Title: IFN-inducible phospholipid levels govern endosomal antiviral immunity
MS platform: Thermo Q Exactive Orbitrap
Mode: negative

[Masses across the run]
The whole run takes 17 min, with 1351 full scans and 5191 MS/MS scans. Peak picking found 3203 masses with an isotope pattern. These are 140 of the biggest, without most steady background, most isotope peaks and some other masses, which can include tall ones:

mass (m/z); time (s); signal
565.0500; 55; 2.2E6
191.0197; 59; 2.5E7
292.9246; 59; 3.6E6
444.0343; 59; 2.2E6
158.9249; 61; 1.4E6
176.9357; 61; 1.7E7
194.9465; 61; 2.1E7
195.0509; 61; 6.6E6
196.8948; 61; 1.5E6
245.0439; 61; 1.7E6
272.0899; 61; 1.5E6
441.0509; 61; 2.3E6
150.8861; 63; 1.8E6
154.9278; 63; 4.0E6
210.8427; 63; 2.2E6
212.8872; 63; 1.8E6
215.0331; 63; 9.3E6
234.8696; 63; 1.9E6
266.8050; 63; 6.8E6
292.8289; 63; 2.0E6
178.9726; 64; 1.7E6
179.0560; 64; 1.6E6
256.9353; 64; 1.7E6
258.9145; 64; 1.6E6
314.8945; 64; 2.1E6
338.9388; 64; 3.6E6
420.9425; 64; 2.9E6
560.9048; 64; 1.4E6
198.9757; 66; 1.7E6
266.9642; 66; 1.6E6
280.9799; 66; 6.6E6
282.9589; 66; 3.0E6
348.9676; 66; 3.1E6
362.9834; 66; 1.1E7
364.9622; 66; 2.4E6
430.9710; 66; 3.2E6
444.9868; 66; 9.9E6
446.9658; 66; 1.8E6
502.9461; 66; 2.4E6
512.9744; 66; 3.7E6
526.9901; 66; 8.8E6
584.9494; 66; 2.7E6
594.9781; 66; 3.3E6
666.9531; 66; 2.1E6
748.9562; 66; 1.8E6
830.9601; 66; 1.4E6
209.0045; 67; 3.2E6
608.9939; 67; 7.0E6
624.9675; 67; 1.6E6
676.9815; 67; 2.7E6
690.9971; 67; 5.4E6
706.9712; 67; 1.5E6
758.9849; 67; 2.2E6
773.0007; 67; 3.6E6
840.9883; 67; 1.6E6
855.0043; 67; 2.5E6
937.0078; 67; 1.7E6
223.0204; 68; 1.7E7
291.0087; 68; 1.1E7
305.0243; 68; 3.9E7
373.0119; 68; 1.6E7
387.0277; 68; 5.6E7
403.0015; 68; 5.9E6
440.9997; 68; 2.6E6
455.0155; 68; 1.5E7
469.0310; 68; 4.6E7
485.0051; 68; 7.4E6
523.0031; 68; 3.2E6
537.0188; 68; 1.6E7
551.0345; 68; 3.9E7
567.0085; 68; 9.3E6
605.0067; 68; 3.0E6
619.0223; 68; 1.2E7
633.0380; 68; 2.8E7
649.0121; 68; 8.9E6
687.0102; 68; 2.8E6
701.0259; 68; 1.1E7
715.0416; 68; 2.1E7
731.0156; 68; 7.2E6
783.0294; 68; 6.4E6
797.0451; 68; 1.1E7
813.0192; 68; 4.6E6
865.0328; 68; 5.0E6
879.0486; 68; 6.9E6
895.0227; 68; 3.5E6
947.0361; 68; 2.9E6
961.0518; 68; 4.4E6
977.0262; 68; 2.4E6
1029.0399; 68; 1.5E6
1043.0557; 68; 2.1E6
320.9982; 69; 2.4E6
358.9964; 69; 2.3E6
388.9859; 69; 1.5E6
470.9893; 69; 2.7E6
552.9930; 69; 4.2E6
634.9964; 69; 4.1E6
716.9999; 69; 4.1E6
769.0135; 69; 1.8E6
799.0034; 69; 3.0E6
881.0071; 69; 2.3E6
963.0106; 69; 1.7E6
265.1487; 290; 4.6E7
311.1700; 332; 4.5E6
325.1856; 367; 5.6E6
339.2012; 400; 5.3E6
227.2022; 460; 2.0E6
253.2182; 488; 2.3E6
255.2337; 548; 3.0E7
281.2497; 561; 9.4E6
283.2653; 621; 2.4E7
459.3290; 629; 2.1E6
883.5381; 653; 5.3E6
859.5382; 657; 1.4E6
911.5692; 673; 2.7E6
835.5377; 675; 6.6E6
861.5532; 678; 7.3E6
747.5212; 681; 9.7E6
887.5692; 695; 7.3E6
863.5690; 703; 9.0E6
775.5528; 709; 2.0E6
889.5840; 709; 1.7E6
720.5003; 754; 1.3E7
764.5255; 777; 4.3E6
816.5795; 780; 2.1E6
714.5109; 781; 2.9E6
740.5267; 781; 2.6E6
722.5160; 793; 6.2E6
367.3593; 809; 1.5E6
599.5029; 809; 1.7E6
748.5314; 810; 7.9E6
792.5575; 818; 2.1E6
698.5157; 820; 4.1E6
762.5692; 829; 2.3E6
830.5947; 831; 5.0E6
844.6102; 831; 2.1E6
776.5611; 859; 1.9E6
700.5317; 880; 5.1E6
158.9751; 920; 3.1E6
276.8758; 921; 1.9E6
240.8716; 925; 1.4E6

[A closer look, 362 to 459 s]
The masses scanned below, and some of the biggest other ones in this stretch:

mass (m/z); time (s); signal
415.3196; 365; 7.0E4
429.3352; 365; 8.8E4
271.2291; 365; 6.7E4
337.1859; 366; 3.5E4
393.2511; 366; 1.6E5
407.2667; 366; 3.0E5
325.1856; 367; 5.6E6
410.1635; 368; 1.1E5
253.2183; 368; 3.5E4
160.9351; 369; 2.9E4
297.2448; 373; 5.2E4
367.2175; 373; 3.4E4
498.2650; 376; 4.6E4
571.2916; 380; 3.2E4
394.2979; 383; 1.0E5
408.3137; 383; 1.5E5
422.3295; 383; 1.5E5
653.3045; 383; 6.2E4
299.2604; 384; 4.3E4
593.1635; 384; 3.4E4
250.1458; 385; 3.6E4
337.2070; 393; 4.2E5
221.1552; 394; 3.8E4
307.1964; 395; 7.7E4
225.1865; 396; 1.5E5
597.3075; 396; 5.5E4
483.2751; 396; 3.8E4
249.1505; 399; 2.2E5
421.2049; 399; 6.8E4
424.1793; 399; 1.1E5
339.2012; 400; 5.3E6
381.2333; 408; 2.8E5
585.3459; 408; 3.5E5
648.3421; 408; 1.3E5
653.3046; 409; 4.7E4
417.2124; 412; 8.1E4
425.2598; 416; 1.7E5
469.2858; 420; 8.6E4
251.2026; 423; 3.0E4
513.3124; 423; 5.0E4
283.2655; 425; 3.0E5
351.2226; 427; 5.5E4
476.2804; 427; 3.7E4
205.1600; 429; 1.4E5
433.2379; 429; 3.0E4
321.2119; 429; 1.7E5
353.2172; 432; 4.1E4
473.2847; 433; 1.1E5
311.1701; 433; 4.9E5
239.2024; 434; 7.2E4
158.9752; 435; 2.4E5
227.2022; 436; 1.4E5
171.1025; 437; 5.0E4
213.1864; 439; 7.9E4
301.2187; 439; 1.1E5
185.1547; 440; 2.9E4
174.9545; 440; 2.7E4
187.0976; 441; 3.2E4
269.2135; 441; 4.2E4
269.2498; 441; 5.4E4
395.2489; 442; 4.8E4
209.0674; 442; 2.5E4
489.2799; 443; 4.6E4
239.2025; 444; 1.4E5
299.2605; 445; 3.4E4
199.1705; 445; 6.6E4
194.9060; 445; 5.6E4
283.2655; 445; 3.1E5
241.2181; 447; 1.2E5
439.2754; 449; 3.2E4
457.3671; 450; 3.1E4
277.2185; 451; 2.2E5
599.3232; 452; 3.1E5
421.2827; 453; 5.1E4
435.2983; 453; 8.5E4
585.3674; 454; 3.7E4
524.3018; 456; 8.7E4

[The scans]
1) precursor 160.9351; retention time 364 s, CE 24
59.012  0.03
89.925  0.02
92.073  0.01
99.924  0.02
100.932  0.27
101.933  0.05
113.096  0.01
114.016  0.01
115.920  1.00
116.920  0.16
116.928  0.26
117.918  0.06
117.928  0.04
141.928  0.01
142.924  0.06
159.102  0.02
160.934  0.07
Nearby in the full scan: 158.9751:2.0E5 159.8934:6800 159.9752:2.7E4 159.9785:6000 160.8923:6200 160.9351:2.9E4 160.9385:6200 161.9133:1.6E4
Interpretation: Likely inorganic or metal-containing ion.

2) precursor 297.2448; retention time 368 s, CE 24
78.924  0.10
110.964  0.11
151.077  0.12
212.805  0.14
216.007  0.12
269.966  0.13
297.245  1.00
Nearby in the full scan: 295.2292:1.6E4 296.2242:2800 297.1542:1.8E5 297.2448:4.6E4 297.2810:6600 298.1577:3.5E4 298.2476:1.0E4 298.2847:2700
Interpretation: Tentative composition C18H33O3-. This scan alone may not settle the call. The spectrum may be mixed.

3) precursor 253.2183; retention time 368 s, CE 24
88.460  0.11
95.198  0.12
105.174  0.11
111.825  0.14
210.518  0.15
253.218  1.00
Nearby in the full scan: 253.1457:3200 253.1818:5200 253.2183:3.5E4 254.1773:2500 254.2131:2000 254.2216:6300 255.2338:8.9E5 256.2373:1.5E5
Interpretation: Tentative composition C16H29O2-. This scan alone may not settle the call.

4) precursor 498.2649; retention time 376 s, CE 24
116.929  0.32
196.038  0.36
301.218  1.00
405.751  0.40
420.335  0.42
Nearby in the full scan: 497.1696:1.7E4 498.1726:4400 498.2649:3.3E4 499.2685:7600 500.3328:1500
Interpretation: Fragments are those of a lysophosphatidylethanolamine. Mass fits LPE 20:5, C25H42NO7P, as [M-H]-.
Peaks: 301.218: C20H29O2- | 196.038: C5H11NO5P-

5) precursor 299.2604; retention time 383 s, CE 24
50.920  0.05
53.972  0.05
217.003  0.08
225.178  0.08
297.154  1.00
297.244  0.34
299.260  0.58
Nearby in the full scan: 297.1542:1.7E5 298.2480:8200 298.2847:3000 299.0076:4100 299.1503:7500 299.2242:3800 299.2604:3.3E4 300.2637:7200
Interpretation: Tentative composition C18H35O3-.

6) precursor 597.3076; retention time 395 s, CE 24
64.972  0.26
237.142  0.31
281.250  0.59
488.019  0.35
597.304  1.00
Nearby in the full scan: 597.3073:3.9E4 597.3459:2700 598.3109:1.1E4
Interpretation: A weak lead: LPI 18:1, C27H51O12P, [M-H]-.
Peaks: 597.304: C27H50O12P- precursor | 281.250: C18H33O2-

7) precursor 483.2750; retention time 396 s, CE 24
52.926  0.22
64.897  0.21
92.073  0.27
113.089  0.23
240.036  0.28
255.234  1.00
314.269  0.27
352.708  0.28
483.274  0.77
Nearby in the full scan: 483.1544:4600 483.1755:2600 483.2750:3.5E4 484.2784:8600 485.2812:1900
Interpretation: Tentative composition C22H44O9P-.

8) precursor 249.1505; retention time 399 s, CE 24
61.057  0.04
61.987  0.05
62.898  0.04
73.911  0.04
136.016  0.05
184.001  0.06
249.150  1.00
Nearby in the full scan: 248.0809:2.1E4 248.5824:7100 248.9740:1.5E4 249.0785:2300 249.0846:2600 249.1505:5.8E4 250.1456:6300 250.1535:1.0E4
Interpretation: Tentative composition C15H21O3-. This scan alone may not settle the call.

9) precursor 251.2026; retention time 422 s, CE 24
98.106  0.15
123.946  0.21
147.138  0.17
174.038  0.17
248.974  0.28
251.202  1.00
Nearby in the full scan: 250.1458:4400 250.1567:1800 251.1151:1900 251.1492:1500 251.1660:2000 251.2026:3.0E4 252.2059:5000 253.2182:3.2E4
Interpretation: Tentative composition C16H27O2-.

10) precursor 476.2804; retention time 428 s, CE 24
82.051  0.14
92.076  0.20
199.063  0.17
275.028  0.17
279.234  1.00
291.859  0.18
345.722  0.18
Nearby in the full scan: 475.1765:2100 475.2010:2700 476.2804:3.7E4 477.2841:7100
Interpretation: Likely the lipid LPE 18:2 (C23H44NO7P, [M-H]-).
Peaks: 279.234: C18H31O2-

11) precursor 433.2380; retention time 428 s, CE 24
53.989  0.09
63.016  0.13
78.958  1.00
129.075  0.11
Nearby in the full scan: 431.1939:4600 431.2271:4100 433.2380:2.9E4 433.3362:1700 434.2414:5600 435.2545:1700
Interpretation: Tentative composition C21H38O7P-.

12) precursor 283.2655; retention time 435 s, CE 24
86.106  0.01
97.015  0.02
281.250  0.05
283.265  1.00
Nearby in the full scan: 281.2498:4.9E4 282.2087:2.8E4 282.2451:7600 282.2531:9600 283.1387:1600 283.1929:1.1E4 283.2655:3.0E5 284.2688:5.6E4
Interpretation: The ion is C18H35O2-.

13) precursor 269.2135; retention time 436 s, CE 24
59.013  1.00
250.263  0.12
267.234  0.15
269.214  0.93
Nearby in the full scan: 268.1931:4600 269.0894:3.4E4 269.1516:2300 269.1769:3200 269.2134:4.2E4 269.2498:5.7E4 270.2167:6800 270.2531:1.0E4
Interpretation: Tentative composition C16H29O3-. The spectrum may be mixed.

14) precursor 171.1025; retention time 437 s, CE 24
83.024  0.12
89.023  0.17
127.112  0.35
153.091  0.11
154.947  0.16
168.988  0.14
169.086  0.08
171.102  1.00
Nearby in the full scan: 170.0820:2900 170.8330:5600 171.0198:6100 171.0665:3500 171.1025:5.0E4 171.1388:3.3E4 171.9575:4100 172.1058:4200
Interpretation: Neutral losses: H2O to 153.091, CO2 to 127.112. The spectrum may be mixed.

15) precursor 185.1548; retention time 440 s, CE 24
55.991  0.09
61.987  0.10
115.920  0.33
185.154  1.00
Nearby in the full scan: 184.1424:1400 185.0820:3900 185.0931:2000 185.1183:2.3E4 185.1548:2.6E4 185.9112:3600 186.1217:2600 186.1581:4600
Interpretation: Tentative composition C11H21O2-. This scan alone may not settle the call. The spectrum may be mixed.

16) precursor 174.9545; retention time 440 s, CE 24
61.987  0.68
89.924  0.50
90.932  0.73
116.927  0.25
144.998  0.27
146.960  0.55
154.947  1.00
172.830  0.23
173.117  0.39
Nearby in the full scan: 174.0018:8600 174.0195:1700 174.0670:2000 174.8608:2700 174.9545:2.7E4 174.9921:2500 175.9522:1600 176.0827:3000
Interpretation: Likely inorganic or metal-containing ion.

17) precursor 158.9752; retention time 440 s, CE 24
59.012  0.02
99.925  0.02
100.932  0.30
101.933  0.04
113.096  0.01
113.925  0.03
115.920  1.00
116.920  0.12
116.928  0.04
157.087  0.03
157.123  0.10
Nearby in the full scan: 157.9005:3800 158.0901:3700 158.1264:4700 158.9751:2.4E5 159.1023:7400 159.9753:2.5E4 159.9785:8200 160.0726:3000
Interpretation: Likely inorganic or metal-containing ion.

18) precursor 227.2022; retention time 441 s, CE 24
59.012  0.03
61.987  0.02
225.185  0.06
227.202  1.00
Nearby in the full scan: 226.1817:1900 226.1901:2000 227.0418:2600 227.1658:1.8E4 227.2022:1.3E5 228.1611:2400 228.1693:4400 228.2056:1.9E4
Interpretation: Tentative composition C14H27O2-. This scan alone may not settle the call.

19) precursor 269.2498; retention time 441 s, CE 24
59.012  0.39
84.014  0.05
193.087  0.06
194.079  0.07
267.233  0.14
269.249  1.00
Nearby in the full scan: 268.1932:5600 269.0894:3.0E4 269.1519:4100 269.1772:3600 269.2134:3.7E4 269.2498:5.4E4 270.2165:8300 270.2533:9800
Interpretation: The ion is C17H33O2-. The spectrum may be mixed.

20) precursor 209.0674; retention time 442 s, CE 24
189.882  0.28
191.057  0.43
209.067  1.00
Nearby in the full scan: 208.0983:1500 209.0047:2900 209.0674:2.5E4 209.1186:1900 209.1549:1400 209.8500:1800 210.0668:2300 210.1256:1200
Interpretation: Likely inorganic or metal-containing ion. This scan alone may not settle the call.

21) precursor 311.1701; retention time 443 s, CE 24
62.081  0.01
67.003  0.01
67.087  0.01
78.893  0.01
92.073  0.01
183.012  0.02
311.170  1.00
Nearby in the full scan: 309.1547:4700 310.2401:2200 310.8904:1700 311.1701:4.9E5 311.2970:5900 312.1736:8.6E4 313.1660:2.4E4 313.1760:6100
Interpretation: Tentative composition C17H27O3S-. This scan alone may not settle the call.

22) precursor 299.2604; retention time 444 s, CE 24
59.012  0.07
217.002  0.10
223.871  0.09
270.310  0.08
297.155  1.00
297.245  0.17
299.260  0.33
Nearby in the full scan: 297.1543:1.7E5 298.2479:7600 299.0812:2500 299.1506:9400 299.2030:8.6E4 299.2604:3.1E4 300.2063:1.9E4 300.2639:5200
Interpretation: Tentative composition C18H35O3-. The spectrum may be mixed.

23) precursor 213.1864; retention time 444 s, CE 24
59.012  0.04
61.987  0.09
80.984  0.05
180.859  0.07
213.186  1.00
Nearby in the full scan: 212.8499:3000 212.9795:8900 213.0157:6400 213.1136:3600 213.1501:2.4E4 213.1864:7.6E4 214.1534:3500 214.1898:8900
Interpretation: Tentative composition C13H25O2-. This scan alone may not settle the call.

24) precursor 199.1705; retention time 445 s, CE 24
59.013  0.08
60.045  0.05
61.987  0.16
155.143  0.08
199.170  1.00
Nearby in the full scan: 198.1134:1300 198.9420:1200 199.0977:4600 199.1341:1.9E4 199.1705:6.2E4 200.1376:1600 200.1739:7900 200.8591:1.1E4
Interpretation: Tentative composition C12H23O2-.

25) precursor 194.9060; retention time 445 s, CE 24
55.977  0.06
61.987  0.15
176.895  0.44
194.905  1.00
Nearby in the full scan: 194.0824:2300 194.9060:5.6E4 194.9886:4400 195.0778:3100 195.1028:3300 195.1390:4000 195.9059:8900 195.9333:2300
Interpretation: Likely inorganic or metal-containing ion. This scan alone may not settle the call.

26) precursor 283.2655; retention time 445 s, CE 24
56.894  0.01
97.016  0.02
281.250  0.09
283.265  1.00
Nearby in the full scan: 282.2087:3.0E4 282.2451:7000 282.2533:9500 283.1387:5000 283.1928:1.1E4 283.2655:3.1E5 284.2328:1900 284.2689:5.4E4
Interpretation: The ion is C18H35O2-.

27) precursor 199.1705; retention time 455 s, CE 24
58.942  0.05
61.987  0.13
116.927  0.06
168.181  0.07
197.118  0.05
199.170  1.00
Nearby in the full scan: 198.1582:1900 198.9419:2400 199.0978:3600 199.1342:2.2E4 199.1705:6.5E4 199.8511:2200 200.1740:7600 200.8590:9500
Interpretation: Tentative composition C12H23O2-. This scan alone may not settle the call.

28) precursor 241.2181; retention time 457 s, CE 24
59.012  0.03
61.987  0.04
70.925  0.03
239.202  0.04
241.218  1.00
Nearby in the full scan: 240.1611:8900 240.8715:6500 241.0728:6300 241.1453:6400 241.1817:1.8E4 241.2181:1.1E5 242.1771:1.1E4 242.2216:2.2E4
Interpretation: Tentative composition C15H29O2-.

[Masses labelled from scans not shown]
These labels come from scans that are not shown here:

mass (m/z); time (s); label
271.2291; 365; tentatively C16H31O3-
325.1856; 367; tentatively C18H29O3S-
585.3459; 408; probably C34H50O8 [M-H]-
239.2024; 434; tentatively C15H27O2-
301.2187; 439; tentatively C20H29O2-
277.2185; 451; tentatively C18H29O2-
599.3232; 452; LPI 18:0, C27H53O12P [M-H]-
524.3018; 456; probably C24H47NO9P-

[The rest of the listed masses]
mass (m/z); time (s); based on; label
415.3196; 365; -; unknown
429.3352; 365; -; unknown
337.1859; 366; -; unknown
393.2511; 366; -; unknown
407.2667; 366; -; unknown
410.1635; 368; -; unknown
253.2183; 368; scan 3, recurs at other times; tentatively C16H29O2- (perhaps background, or a peak's tail)
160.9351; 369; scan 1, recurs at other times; probably an inorganic or metal-containing ion (perhaps background, or a peak's tail)
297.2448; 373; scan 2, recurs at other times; tentatively C18H33O3- (the spectrum may be mixed) (perhaps background, or a peak's tail)
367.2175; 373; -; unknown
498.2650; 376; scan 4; LPE 20:5, C25H42NO7P [M-H]-
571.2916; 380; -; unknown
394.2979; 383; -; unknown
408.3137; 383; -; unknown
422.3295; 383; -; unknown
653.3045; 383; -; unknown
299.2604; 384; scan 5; tentatively C18H35O3-
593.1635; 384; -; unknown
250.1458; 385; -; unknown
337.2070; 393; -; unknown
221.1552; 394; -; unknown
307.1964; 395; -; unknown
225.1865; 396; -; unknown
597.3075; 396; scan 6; tentatively LPI 18:1, C27H51O12P [M-H]-
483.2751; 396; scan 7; tentatively C22H44O9P-
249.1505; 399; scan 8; tentatively C15H21O3-
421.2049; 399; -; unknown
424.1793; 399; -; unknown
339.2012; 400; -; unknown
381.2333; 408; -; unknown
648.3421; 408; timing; probably [M+NO3]- of the molecule that gives 585.3459 (C34H50O8)
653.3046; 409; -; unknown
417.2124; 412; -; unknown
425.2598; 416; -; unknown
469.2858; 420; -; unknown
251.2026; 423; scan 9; tentatively C16H27O2-
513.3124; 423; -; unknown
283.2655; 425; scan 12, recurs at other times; probably C18H35O2- (perhaps background, or a peak's tail)
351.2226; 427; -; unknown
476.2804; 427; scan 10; likely LPE 18:2, C23H44NO7P [M-H]-
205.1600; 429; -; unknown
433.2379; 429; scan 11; tentatively C21H38O7P-
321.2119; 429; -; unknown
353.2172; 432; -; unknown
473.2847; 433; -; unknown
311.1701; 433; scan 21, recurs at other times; tentatively C17H27O3S- (perhaps background, or a peak's tail)
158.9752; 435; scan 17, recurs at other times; probably an inorganic or metal-containing ion (perhaps background, or a peak's tail)
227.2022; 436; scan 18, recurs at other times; tentatively C14H27O2- (perhaps background, or a peak's tail)
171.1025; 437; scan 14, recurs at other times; unknown (perhaps background, or a peak's tail)
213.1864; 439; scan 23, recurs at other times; tentatively C13H25O2- (perhaps background, or a peak's tail)
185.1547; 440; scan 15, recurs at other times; tentatively C11H21O2- (the spectrum may be mixed) (perhaps background, or a peak's tail)
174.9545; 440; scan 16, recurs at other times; probably an inorganic or metal-containing ion (perhaps background, or a peak's tail)
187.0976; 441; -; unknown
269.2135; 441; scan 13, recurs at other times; tentatively C16H29O3- (the spectrum may be mixed) (perhaps background, or a peak's tail)
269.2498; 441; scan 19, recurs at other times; probably C17H33O2- (the spectrum may be mixed) (perhaps background, or a peak's tail)
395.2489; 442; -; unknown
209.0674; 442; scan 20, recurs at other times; probably an inorganic or metal-containing ion (perhaps background, or a peak's tail)
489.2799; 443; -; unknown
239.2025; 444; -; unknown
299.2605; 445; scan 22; tentatively C18H35O3- (the spectrum may be mixed)
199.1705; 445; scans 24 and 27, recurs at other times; tentatively C12H23O2- (perhaps background, or a peak's tail)
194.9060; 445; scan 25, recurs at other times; probably an inorganic or metal-containing ion (perhaps background, or a peak's tail)
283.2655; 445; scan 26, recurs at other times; probably C18H35O2- (perhaps background, or a peak's tail)
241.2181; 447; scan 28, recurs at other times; tentatively C15H29O2- (perhaps background, or a peak's tail)
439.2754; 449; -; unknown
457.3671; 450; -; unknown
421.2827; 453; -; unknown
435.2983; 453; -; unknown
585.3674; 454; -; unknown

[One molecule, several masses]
- At 408 s, 2 masses probably come from one molecule, C34H50O8: 585.3459 [M-H]- and 648.3421 [M+NO3]-.